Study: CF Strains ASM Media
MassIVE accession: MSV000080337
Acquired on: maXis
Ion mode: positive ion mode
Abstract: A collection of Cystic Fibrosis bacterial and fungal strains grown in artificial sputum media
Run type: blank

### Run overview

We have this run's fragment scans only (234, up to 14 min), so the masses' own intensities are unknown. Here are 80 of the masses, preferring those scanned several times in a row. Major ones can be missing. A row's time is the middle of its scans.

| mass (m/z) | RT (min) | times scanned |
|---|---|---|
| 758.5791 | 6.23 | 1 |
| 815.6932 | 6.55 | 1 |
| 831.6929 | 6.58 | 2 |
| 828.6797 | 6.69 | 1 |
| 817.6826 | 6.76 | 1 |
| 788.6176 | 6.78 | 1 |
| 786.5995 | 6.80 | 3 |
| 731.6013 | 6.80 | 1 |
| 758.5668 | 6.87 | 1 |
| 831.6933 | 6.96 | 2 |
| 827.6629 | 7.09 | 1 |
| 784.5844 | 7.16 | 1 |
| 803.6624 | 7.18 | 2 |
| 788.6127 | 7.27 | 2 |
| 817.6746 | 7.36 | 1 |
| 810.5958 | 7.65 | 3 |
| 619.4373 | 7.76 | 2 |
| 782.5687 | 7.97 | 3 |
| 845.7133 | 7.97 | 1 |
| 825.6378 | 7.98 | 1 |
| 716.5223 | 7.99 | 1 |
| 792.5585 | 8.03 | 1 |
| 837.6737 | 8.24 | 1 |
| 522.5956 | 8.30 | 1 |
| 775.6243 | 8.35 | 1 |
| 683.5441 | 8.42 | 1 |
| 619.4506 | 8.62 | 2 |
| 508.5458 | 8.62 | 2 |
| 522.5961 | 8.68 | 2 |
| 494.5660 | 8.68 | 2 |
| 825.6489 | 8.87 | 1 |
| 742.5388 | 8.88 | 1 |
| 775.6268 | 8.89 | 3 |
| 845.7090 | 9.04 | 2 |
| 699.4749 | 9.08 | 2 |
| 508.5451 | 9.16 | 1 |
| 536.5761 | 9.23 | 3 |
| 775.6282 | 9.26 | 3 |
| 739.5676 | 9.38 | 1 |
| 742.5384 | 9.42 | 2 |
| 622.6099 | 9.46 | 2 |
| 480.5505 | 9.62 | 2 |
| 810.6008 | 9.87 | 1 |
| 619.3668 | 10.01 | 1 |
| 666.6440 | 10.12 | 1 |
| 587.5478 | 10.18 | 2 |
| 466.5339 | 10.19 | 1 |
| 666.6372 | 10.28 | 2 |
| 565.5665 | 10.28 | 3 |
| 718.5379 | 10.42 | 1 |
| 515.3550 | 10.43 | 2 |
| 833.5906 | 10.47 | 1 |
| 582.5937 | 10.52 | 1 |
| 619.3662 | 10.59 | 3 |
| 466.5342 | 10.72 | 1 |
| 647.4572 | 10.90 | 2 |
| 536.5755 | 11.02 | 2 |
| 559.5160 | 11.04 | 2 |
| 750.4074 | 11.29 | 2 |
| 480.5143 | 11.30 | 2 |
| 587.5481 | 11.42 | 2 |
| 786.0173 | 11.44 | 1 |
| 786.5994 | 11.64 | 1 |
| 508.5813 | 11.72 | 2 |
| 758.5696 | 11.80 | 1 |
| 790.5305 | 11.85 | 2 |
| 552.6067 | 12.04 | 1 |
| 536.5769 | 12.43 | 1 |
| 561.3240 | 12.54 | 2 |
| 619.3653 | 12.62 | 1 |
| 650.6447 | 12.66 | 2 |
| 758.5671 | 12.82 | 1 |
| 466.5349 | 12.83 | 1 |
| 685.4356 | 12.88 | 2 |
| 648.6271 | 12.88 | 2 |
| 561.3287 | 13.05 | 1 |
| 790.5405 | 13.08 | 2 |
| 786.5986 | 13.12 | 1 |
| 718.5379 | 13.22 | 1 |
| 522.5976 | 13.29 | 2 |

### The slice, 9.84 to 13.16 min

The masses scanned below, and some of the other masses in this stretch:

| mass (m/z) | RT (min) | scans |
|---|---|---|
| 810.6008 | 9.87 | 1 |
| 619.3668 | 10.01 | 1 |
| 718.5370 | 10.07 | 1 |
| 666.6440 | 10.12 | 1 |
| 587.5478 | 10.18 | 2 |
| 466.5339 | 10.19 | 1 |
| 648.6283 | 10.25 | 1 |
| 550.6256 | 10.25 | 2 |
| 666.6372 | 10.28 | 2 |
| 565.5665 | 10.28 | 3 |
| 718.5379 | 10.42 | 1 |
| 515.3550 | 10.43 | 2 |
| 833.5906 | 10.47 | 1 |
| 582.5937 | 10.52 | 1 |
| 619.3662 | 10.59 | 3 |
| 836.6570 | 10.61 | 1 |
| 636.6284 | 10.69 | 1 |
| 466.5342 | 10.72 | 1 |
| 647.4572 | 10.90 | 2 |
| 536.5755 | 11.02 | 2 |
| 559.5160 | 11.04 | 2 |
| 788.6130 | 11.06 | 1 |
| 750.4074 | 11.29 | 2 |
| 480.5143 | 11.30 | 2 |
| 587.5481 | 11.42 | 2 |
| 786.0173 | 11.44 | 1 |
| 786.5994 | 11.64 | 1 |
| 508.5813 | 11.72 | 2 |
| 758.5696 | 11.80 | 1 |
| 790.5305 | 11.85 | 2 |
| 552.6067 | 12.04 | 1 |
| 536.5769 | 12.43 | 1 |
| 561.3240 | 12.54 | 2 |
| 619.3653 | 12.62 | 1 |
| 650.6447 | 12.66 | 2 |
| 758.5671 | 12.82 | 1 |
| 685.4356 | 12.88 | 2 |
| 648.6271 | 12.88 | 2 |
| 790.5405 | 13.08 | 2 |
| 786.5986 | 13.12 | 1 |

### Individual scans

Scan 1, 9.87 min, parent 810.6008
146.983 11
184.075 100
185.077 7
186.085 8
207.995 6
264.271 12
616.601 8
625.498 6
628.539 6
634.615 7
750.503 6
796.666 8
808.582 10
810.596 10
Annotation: Probably PC 38:4, C46H84NO8P, as [M+H]+.
Peak assignments:
m/z 810.596 C46H85NO8P+ (precursor)
m/z 634.615 C41H80NO3+ (loss of C5H5O5P)
m/z 628.539 C37H75NO4P+ (loss of C9H10O4)
m/z 625.498 C37H70O5P+ (loss of C9H15NO3)
m/z 616.601 C41H78NO2+ (loss of C5H7O6P)
m/z 146.983 C4H4O4P+

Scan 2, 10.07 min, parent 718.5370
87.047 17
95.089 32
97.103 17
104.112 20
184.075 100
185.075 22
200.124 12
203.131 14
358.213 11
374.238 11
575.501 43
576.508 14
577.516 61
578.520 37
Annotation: Ion formula C39H77NO8P+; adduct and structure open. Class: Glycerophospholipids.
Peak assignments:
m/z 577.516 C37H69O4+ (loss of C2H8NO4P)
m/z 576.508 C33H71NO4P+ (loss of C6H6O4)
m/z 575.501 C37H67O4+
m/z 358.213 C18H33NO4P+

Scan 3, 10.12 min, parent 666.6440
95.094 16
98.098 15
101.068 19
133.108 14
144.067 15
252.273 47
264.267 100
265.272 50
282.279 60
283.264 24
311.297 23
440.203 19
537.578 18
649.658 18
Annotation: Ion formula C42H84NO4+; adduct and structure open. This scan alone may not settle the call.

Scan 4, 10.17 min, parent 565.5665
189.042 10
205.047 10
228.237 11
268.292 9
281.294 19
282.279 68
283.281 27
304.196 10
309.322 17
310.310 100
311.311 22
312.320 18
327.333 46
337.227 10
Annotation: Tentative composition C36H73N2O2+.
Ranked candidates for C36H72N2O2 [M+H]+:
N-[2-(hexadecanoylamino)ethyl]octadecanamide, CCCCCCCCCCCCCCCCCC(=O)NCCNC(=O)CCCCCCCCCCCCCCC 0.18
N-[4-(hexadecanoylamino)butyl]hexadecanamide, CCCCCCCCCCCCCCCC(=O)NCCCCNC(=O)CCCCCCCCCCCCCCC 0.14
other 0.68
Peak assignments:
m/z 310.310 C20H40NO+
m/z 282.279 C18H36NO+
m/z 281.294 C18H37N2+

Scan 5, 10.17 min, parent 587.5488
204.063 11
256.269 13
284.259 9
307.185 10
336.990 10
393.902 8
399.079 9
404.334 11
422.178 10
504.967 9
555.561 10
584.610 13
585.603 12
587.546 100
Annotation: Tentative composition C36H72N2NaO2+. This ion alone may not settle the call.

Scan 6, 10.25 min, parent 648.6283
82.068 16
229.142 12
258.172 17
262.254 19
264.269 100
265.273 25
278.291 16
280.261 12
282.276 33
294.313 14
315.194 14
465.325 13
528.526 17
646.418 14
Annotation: [M+H]+ of Cer 18:1;O2/24:1, C42H81NO3 (rule-based lipid annotation).
Peak assignments:
m/z 294.313 C20H40N+
m/z 280.261 C18H34NO+
m/z 264.269 C18H34N+
m/z 262.254 C18H32N+

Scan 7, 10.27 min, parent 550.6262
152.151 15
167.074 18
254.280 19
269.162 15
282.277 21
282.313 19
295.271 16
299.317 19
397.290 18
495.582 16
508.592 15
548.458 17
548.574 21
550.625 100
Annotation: Tentative composition C38H80N+. This scan alone may not settle the call. Some main peaks are unassigned, so the spectrum may be mixed.

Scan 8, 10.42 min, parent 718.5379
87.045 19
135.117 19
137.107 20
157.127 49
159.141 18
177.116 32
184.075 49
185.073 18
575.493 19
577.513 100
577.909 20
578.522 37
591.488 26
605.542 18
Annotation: Ion formula C39H77NO8P+; adduct and structure open. Class: Glycerophospholipids.
Peak assignments:
m/z 578.522 C33H73NO4P+ (loss of C6H4O4)
m/z 184.075 C12H10NO+
m/z 135.117 C10H15+
m/z 87.045 C4H7O2+

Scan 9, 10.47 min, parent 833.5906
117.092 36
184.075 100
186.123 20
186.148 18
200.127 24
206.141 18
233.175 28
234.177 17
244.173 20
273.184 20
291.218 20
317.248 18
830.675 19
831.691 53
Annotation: Low-mass fragments fit 117.092 C6H13O2+.

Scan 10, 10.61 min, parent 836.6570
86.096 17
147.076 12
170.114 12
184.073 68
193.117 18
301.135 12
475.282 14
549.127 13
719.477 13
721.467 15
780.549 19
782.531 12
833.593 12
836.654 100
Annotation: Formula only (level 4): ion C49H91NO7P+; adduct uncertain.
Peak assignments:
m/z 836.654 C49H91NO7P+ (precursor)
m/z 475.282 C24H44O7P+
m/z 184.073 C5H15NO4P+
m/z 86.096 C5H12N+

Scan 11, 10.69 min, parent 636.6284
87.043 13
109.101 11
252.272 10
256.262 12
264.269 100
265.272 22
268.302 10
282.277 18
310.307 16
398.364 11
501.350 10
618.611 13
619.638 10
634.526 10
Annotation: ceramide; Cer 18:1;O2/23:0; C41H81NO3; [M+H]+.
Peak assignments:
m/z 398.364 C24H48NO3+
m/z 282.277 C18H36NO+
m/z 268.302 C18H38N+
m/z 264.269 C18H34N+
m/z 256.262 C16H34NO+
m/z 109.101 C8H13+
m/z 87.043 C4H7O2+

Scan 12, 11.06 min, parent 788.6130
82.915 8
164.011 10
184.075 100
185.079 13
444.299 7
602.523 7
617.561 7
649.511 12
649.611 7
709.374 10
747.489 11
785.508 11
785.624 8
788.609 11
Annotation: [M+H]+ of PC 36:1, C44H86NO8P (rule-based lipid annotation).
Peak assignments:
m/z 788.609 C44H87NO8P+ (precursor)
m/z 649.611 C42H81O4+ (loss of C2H6NO4P)
m/z 649.511 C36H74O7P+ (loss of C8H13NO)
m/z 617.561 C37H78O4P+ (loss of C7H9NO4)
m/z 602.523 C35H73NO4P+ (loss of C9H14O4)
m/z 164.011 C4H7NO4P+

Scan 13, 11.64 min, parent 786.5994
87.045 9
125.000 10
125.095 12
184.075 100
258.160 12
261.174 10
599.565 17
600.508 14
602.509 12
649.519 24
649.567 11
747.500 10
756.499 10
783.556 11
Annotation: PC 36:2, C44H84NO8P, [M+H]+; phosphatidylcholine by its class-specific fragments.
Peak assignments:
m/z 600.508 C35H71NO4P+ (loss of C9H14O4)
m/z 125.095 C8H13O+
m/z 125.000 C2H6O4P+
m/z 87.045 C4H7O2+

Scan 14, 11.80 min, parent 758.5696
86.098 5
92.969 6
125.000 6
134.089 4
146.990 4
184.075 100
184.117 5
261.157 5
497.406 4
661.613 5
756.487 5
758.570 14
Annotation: Lipid: PC 34:2 (C42H80NO8P, [M+H]+).
Peak assignments:
m/z 758.570 C42H81NO8P+ (precursor)
m/z 125.000 C2H6O4P+

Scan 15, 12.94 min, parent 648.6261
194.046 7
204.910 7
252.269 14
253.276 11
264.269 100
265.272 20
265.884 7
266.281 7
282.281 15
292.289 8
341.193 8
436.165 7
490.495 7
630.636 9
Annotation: Lipid: Cer 18:1;O2/24:1 (C42H81NO3, [M+H]+).
Peak assignments:
m/z 490.495 C33H64NO+ (loss of C9H18O2)
m/z 282.281 C18H36NO+
m/z 264.269 C18H34N+
m/z 252.269 C17H34N+

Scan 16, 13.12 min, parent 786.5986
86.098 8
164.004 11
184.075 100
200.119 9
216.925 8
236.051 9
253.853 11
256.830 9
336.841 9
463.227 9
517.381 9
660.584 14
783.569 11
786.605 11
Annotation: phosphatidylcholine; PC 36:2; C44H84NO8P; [M+H]+.
Peak assignments:
m/z 786.605 C44H85NO8P+ (precursor)
m/z 184.075 C12H10NO+

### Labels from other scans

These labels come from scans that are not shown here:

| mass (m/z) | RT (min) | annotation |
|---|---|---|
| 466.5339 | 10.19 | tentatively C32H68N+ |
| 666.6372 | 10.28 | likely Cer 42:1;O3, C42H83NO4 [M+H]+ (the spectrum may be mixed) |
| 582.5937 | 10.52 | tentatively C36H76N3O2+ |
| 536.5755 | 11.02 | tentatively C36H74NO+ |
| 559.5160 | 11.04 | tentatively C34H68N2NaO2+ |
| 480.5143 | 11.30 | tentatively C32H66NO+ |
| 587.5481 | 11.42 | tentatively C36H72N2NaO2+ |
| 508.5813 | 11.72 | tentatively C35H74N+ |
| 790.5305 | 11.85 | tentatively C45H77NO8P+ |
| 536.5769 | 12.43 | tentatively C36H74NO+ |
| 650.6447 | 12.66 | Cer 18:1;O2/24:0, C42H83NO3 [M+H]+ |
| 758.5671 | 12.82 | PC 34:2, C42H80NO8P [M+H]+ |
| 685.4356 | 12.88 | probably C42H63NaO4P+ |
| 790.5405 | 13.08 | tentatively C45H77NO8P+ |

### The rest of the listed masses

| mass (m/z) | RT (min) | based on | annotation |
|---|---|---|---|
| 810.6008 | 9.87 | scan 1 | likely PC 38:4, C46H84NO8P [M+H]+ |
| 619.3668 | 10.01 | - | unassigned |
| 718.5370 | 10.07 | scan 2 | C39H77NO8P+ |
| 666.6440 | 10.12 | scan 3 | probably C42H84NO4+ |
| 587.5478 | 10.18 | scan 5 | tentatively C36H72N2NaO2+ |
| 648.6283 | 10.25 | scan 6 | Cer 18:1;O2/24:1, C42H81NO3 [M+H]+ |
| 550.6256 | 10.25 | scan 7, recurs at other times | tentatively C38H80N+ (the spectrum may be mixed) (perhaps background, or a peak's tail) |
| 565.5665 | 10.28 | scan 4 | tentatively C36H73N2O2+ |
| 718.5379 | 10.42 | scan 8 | C39H77NO8P+ |
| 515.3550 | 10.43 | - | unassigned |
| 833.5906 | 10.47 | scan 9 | unassigned |
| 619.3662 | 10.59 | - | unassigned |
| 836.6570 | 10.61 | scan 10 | C49H91NO7P+ |
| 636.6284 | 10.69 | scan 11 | Cer 18:1;O2/23:0, C41H81NO3 [M+H]+ |
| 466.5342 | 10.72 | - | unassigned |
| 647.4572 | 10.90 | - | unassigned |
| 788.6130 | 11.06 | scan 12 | PC 36:1, C44H86NO8P [M+H]+ |
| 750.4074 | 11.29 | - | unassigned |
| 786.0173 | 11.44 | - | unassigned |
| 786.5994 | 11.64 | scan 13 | PC 36:2, C44H84NO8P [M+H]+ |
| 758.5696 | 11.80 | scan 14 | PC 34:2, C42H80NO8P [M+H]+ |
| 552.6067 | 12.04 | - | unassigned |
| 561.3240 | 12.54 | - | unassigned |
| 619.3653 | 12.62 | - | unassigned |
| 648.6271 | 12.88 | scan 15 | Cer 18:1;O2/24:1, C42H81NO3 [M+H]+ |
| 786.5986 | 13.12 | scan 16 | PC 36:2, C44H84NO8P [M+H]+ |